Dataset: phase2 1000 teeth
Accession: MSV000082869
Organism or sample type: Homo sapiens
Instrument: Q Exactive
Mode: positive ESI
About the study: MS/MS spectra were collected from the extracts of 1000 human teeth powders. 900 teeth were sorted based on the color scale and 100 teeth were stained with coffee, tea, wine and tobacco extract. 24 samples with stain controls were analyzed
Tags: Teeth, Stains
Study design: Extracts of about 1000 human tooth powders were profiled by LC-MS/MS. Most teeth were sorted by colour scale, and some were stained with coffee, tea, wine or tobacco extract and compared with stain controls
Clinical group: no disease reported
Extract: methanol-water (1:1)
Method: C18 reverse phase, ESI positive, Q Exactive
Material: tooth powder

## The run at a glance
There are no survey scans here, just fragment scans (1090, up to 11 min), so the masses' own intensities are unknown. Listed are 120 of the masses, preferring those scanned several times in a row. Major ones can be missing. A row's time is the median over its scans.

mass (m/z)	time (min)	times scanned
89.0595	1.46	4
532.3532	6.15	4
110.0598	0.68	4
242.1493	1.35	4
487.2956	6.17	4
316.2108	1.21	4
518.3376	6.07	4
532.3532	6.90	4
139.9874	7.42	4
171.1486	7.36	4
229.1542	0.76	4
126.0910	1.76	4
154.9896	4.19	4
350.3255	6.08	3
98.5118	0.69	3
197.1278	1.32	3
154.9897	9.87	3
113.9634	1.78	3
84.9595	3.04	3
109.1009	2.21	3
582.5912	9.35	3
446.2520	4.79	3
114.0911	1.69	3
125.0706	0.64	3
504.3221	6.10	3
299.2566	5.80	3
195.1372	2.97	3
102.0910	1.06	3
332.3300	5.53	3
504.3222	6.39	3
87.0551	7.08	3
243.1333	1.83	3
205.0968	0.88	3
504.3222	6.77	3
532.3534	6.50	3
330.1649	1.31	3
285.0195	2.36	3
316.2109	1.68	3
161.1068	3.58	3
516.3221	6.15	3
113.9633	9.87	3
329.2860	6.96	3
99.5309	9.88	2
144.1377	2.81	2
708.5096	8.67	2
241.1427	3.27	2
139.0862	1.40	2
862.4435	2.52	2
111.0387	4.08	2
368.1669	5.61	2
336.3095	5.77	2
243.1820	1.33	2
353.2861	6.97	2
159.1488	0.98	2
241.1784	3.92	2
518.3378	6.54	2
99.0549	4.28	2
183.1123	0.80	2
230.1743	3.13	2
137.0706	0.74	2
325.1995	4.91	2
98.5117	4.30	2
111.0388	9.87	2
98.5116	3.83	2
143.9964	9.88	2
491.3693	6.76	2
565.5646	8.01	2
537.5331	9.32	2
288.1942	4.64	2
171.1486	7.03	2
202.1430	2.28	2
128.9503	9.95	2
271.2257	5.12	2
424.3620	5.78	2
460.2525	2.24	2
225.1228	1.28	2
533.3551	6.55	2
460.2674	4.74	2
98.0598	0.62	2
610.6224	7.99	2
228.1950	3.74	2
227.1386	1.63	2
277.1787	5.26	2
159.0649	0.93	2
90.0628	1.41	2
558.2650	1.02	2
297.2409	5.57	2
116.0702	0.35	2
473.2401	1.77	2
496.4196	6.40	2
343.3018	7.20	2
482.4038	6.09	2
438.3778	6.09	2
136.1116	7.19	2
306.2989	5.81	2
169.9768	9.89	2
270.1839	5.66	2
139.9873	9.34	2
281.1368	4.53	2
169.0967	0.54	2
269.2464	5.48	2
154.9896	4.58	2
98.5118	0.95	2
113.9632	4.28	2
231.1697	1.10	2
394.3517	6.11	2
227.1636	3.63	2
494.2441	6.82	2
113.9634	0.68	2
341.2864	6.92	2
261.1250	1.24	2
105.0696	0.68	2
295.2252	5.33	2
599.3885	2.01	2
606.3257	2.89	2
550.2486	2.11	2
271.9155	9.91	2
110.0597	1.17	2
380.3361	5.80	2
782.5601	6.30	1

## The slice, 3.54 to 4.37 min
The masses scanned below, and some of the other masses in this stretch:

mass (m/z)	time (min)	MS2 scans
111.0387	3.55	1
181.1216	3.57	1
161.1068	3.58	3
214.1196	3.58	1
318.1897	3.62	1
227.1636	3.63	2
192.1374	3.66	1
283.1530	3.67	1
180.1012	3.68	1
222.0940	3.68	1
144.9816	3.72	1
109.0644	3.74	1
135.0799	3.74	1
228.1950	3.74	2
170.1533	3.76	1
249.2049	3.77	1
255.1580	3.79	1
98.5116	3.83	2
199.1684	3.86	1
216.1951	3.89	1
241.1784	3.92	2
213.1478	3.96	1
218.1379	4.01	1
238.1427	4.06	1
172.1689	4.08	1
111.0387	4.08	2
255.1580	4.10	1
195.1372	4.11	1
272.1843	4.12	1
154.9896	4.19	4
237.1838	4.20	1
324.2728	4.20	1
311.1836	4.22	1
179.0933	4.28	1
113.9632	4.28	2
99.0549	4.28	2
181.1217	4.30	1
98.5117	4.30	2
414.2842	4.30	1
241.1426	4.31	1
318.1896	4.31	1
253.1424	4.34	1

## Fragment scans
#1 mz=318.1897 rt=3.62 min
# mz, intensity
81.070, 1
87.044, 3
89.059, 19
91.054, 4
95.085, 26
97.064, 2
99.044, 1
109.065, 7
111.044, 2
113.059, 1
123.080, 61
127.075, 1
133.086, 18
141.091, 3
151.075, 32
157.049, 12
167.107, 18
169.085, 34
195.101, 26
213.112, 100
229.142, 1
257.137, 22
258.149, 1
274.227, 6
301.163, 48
C15H28NO6+; most likely C15H24O6 as [M+NH4]+. No structure assigned.
Annotated peaks: 301.163 C15H25O6+; 257.137 C13H21O5+; 213.112 C11H17O4+; 169.085 C9H13O3+; 167.107 C10H15O2+; 157.049 C7H9O4+; 151.075 C9H11O2+; 133.086 C6H13O3+; 123.080 C8H11O+; 109.065 C7H9O+; 95.085 C7H11+; 89.059 C4H9O2+

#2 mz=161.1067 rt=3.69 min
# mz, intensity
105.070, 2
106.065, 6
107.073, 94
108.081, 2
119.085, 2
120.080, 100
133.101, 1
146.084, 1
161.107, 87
Composition C10H13N2+; not identified further. Class: Organonitrogen compounds.
Annotated peaks: 161.107 C10H13N2+ precursor; 120.080 C8H10N+; 107.073 C7H9N+•; 106.065 C7H8N+

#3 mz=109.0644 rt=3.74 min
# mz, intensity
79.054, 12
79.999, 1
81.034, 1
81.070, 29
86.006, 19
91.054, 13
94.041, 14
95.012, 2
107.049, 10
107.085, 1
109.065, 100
C7H9O+; most likely C7H8O as [M+H]+. No structure assigned. Class: Phenols.
Annotated peaks: 109.065 C7H9O+ precursor; 94.041 C6H6O+•; 91.054 C7H7+; 81.070 C6H9+; 79.054 C6H7+
Possible structures for C7H8O [M+H]+ (probability): 0.23 O-Cresol, Cc1ccccc1O; 0.06 p-cresol, Cc1ccc(O)cc1; 0.04 Cc1cccc(O)c1; 0.67 something else

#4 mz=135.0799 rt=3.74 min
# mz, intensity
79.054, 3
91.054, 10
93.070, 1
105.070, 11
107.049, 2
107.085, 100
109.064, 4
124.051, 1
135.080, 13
Composition C9H11O+; not identified further. Class: Benzene and substituted derivatives.
Annotated peaks: 135.080 C9H11O+ precursor; 109.064 C7H9O+; 107.085 C8H11+; 105.070 C8H9+; 91.054 C7H7+

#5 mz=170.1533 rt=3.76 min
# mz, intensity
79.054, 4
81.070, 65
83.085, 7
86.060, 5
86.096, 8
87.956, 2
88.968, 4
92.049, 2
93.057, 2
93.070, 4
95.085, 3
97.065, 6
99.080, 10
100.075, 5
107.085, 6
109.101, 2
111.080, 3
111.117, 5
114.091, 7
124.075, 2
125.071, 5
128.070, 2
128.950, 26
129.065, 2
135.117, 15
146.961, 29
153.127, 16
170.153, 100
Composition C10H20NO+; not identified further.
Annotated peaks: 170.153 C10H20NO+ precursor; 153.127 C10H17O+; 135.117 C10H15+; 114.091 C6H12NO+; 111.117 C8H15+; 107.085 C8H11+; 100.075 C5H10NO+; 99.080 C6H11O+; 97.065 C6H9O+; 93.070 C7H9+; 86.096 C5H12N+; 86.060 C4H8NO+; 83.085 C6H11+; 81.070 C6H9+; 79.054 C6H7+

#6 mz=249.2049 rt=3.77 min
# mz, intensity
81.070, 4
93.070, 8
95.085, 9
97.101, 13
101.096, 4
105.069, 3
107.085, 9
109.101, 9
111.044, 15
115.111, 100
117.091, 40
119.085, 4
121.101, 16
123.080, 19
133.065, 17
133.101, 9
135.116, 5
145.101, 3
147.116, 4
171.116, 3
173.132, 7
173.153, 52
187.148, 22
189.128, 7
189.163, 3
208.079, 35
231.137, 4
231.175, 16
C13H29O4+; most likely C13H28O4 as [M+H]+. No structure assigned.
Annotated peaks: 173.153 C10H21O2+; 135.116 C10H15+; 133.101 C10H13+; 123.080 C8H11O+; 121.101 C9H13+; 119.085 C9H11+; 117.091 C6H13O2+; 115.111 C7H15O+; 109.101 C8H13+; 107.085 C8H11+; 101.096 C6H13O+; 97.101 C7H13+; 95.085 C7H11+; 93.070 C7H9+; 81.070 C6H9+
Possible structures for C13H28O4 [M+H]+ (probability): 0.18 Tri(propylene glycol) butyl ether, CCCCOCC(C)OCC(C)OCC(C)O; 0.05 2-[2-(2-butoxypropoxy)propoxy]propan-1-ol, CCCCOC(C)COC(C)COC(C)CO; 0.04 3-[3-(3-butoxypropoxy)propoxy]propan-1-ol, CCCCOCCCOCCCOCCCO; 0.73 something else

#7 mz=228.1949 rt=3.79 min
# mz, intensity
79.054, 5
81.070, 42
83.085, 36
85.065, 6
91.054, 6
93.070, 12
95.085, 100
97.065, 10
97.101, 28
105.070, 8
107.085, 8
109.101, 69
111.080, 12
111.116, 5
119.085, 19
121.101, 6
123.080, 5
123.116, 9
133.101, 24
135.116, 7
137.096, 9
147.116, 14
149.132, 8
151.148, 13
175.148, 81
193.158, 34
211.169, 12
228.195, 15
Composition C13H26NO2+; not identified further. Class: Fatty Acyls.
Annotated peaks: 228.195 C13H26NO2+ precursor; 211.169 C13H23O2+; 193.158 C13H21O+; 175.148 C13H19+; 151.148 C11H19+; 149.132 C11H17+; 147.116 C11H15+; 135.116 C10H15+; 133.101 C10H13+; 123.116 C9H15+; 123.080 C8H11O+; 121.101 C9H13+; 119.085 C9H11+; 111.116 C8H15+; 111.080 C7H11O+; 109.101 C8H13+; 107.085 C8H11+; 105.070 C8H9+; 97.101 C7H13+; 97.065 C6H9O+; 95.085 C7H11+; 93.070 C7H9+; 91.054 C7H7+; 85.065 C5H9O+; 83.085 C6H11+; 81.070 C6H9+; 79.054 C6H7+

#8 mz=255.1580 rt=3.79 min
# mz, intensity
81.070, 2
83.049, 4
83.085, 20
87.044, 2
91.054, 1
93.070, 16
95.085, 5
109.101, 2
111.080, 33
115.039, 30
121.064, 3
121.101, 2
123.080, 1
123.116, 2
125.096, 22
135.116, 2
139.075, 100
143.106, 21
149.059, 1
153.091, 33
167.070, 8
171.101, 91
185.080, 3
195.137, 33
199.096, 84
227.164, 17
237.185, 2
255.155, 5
Composition C14H23O4+; not identified further.
Annotated peaks: 227.164 C13H23O3+; 199.096 C10H15O4+; 195.137 C12H19O2+; 171.101 C9H15O3+; 167.070 C9H11O3+; 153.091 C9H13O2+; 143.106 C8H15O2+; 139.075 C8H11O2+; 125.096 C8H13O+; 115.039 C5H7O3+; 111.080 C7H11O+; 95.085 C7H11+; 93.070 C7H9+; 83.085 C6H11+; 83.049 C5H7O+

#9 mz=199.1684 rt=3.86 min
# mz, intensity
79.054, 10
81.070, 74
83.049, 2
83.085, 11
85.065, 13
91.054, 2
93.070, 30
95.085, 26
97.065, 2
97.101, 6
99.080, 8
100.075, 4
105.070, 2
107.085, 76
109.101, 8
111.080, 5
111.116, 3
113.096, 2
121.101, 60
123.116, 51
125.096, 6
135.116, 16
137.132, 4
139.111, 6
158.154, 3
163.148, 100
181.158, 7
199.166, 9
Composition C12H23O2+; not identified further.
Annotated peaks: 181.158 C12H21O+; 163.148 C12H19+; 139.111 C9H15O+; 135.116 C10H15+; 125.096 C8H13O+; 123.116 C9H15+; 121.101 C9H13+; 111.080 C7H11O+; 109.101 C8H13+; 107.085 C8H11+; 99.080 C6H11O+; 97.101 C7H13+; 95.085 C7H11+; 93.070 C7H9+; 85.065 C5H9O+; 83.085 C6H11+; 81.070 C6H9+; 79.054 C6H7+

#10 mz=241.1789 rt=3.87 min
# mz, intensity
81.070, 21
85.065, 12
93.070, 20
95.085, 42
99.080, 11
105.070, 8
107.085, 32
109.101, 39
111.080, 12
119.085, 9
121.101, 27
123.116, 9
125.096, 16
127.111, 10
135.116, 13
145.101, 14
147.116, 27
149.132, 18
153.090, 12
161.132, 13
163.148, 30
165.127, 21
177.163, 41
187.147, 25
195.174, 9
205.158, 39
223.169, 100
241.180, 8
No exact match. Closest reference: FA 18:2;O ([M+H]+ 297.2424), shifted by -56.0626 (-C4H8). (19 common, 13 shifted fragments) Likely C14H24O3, observed as [M+H]+. Suggests C4H8 fewer (shorter chain). Treat the relationship as a lead only.
Annotated peaks: 241.180 C14H25O3+ precursor; 223.169 C14H23O2+; 205.158 C14H21O+; 195.174 C13H23O+; 187.147 C14H19+; 177.163 C13H21+; 165.127 C11H17O+; 163.148 C12H19+; 161.132 C12H17+; 153.090 C9H13O2+; 149.132 C11H17+; 147.116 C11H15+; 145.101 C11H13+; 135.116 C10H15+; 127.111 C8H15O+; 125.096 C8H13O+; 123.116 C9H15+; 121.101 C9H13+; 119.085 C9H11+; 111.080 C7H11O+; 109.101 C8H13+; 107.085 C8H11+; 105.070 C8H9+; 99.080 C6H11O+; 95.085 C7H11+; 93.070 C7H9+; 81.070 C6H9+

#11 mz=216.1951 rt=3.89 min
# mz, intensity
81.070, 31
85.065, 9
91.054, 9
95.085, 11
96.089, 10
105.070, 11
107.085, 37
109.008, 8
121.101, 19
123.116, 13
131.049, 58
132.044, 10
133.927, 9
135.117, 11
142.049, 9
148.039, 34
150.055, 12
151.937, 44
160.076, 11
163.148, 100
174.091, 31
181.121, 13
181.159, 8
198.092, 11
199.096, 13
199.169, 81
Composition C12H26NO2+; not identified further.
Annotated peaks: 199.169 C12H23O2+; 181.159 C12H21O+; 163.148 C12H19+; 135.117 C10H15+; 123.116 C9H15+; 121.101 C9H13+; 107.085 C8H11+; 105.070 C8H9+; 95.085 C7H11+; 91.054 C7H7+; 85.065 C5H9O+; 81.070 C6H9+
Possible structures for C12H22O2 [M+NH4]+ (probability): 0.26 gamma-Dodecalactone, CCCCCCCCC1CCC(=O)O1; 0.07 5-pentyl-3-propyloxolan-2-one, CCCCCC1CC(CCC)C(=O)O1; 0.06 7-Hexyloxepan-2-one, CCCCCCC1CCCCC(=O)O1; 0.04 5-Dodecanolide, CCCCCCCC1CCCC(=O)O1; 0.57 something else

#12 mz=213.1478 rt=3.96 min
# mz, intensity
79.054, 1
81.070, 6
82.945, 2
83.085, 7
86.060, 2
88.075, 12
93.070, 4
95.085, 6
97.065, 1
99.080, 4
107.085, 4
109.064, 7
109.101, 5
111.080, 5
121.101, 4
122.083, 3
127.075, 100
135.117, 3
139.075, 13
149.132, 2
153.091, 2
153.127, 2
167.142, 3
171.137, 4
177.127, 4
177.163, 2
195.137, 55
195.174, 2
Composition C12H21O3+; not identified further.
Annotated peaks: 195.137 C12H19O2+; 139.075 C8H11O2+; 127.075 C7H11O2+; 121.101 C9H13+; 111.080 C7H11O+; 109.101 C8H13+; 109.064 C7H9O+; 107.085 C8H11+; 95.085 C7H11+; 83.085 C6H11+; 81.070 C6H9+

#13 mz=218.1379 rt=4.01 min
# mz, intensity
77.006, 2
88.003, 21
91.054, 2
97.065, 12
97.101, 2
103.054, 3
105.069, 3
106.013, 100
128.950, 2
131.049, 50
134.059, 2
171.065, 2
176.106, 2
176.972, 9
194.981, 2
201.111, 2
Composition C10H20NO4+; not identified further.
Annotated peaks: 106.013 C2H4NO4+; 97.065 C6H9O+; 88.003 C2H2NO3+

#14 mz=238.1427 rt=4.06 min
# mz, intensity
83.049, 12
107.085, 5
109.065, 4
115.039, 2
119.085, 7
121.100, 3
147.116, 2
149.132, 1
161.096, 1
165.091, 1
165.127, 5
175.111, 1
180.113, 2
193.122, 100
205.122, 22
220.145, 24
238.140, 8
Composition C13H20NO3+; not identified further.
Annotated peaks: 193.122 C12H17O2+; 165.127 C11H17O+; 119.085 C9H11+; 109.065 C7H9O+; 107.085 C8H11+; 83.049 C5H7O+

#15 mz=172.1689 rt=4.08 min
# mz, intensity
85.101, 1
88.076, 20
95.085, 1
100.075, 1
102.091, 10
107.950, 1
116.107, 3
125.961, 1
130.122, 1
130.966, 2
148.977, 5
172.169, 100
C10H22NO+; most likely C10H21NO as [M+H]+. No structure assigned.
Annotated peaks: 172.169 C10H22NO+ precursor; 116.107 C6H14NO+; 102.091 C5H12NO+; 100.075 C5H10NO+; 88.076 C4H10NO+
Possible structures for C10H21NO [M+H]+ (probability): 0.12 Decanamide, CCCCCCCCCC(N)=O; 0.07 N,N-Dimethyloctanamide, CCCCCCCC(=O)N(C)C; 0.81 something else

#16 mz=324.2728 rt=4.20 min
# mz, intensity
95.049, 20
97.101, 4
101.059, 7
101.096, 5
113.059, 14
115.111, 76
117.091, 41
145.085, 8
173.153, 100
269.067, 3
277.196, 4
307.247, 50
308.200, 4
C16H38NO5+; most likely C16H34O5 as [M+NH4]+. No structure assigned. Class: Organooxygen compounds.
Annotated peaks: 307.247 C16H35O5+; 173.153 C10H21O2+; 145.085 C7H13O3+; 117.091 C6H13O2+; 115.111 C7H15O+; 113.059 C6H9O2+; 101.096 C6H13O+; 101.059 C5H9O2+; 97.101 C7H13+; 95.049 C6H7O+
Possible structures for C16H34O5 [M+NH4]+ (probability): 0.45 CCCCOCC(C)OCC(C)OCC(C)OCC(C)O; 0.16 3-[3-[3-(3-butoxypropoxy)propoxy]propoxy]propan-1-ol, CCCCOCCCOCCCOCCCOCCCO; 0.04 2-[2-[2-(2-butoxypropoxy)propoxy]propoxy]propan-1-ol, CCCCOC(C)COC(C)COC(C)COC(C)CO; 0.35 something else

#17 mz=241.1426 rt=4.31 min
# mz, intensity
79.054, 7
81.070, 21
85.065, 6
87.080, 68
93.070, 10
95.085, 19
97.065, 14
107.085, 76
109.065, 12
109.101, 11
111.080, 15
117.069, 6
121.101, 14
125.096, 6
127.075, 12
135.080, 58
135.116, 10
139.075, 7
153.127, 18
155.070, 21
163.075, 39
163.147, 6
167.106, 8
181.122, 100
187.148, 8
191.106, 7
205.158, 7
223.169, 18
Composition C13H21O4+; not identified further.
Annotated peaks: 191.106 C12H15O2+; 181.122 C11H17O2+; 167.106 C10H15O2+; 163.147 C12H19+; 163.075 C10H11O2+; 155.070 C8H11O3+; 153.127 C10H17O+; 139.075 C8H11O2+; 135.116 C10H15+; 135.080 C9H11O+; 127.075 C7H11O2+; 125.096 C8H13O+; 121.101 C9H13+; 117.069 C9H9+; 111.080 C7H11O+; 109.101 C8H13+; 109.065 C7H9O+; 107.085 C8H11+; 97.065 C6H9O+; 95.085 C7H11+; 93.070 C7H9+; 87.080 C5H11O+; 85.065 C5H9O+; 81.070 C6H9+; 79.054 C6H7+
Possible structures for C13H20O4 [M+H]+ (probability): 0.07 CCOC(=O)C(C)=CC1C(C(=O)OC)C1(C)C; 0.05 CCOC(=O)C1C(C=C(C)C(=O)OC)C1(C)C; 0.88 something else

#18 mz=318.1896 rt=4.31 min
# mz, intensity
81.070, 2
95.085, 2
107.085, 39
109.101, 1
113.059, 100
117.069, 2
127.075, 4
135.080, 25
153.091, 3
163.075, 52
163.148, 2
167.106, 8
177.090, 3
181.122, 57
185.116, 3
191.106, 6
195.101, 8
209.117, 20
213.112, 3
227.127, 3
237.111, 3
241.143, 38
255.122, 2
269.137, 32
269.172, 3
C15H28NO6+; most likely C15H24O6 as [M+NH4]+. No structure assigned.
Annotated peaks: 269.137 C14H21O5+; 241.143 C13H21O4+; 209.117 C12H17O3+; 191.106 C12H15O2+; 181.122 C11H17O2+; 167.106 C10H15O2+; 163.075 C10H11O2+; 135.080 C9H11O+; 127.075 C7H11O2+; 113.059 C6H9O2+; 107.085 C8H11+

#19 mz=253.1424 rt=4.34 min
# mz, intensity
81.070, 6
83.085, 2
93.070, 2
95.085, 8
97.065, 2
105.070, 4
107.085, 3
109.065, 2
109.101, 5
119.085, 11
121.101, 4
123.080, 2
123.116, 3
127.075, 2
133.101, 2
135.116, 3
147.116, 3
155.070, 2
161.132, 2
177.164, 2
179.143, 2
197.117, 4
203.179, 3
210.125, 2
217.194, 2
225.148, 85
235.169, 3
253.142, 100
C14H21O4+; most likely C14H20O4 as [M+H]+. No structure assigned.
Annotated peaks: 253.142 C14H21O4+ precursor; 225.148 C13H21O3+; 197.117 C11H17O3+; 121.101 C9H13+; 119.085 C9H11+; 109.101 C8H13+; 105.070 C8H9+; 95.085 C7H11+; 81.070 C6H9+

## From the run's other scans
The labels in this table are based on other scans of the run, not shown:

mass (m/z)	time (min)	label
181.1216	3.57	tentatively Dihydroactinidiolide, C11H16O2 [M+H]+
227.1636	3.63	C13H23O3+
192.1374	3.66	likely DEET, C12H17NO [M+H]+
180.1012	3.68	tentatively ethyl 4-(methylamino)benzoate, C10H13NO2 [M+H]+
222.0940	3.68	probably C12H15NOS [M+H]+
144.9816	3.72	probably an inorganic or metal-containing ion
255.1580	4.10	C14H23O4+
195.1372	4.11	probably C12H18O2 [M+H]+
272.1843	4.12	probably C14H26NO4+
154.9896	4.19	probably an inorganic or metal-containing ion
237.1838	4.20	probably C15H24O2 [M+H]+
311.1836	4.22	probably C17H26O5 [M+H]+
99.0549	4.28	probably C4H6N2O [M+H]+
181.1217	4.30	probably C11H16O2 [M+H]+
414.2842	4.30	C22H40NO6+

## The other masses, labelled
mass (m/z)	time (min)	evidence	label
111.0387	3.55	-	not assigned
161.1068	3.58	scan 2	C10H13N2+
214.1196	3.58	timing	probably [M+Na]+ of the molecule that gives 192.1374 (likely DEET)
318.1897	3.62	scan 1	probably C15H24O6 [M+NH4]+
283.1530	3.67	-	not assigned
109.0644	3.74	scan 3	probably C7H8O [M+H]+
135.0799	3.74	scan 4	C9H11O+
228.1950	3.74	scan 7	C13H26NO2+
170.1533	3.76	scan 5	C10H20NO+
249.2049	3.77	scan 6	probably C13H28O4 [M+H]+
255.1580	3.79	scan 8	C14H23O4+
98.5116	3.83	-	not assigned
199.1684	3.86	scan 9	C12H23O2+
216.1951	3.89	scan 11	C12H26NO2+
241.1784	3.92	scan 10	probably C14H24O3 [M+H]+
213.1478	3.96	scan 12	C12H21O3+
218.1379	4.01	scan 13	C10H20NO4+
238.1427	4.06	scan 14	C13H20NO3+
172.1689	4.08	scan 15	probably C10H21NO [M+H]+
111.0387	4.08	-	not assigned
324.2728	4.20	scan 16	probably C16H34O5 [M+NH4]+
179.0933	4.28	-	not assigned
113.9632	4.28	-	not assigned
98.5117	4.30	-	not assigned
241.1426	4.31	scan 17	C13H21O4+
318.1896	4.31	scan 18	probably C15H24O6 [M+NH4]+
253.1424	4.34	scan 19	probably C14H20O4 [M+H]+

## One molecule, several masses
- At 3.66 min, 2 masses probably come from one molecule, likely DEET (C12H17NO): 192.1374 [M+H]+ and 214.1196 [M+Na]+.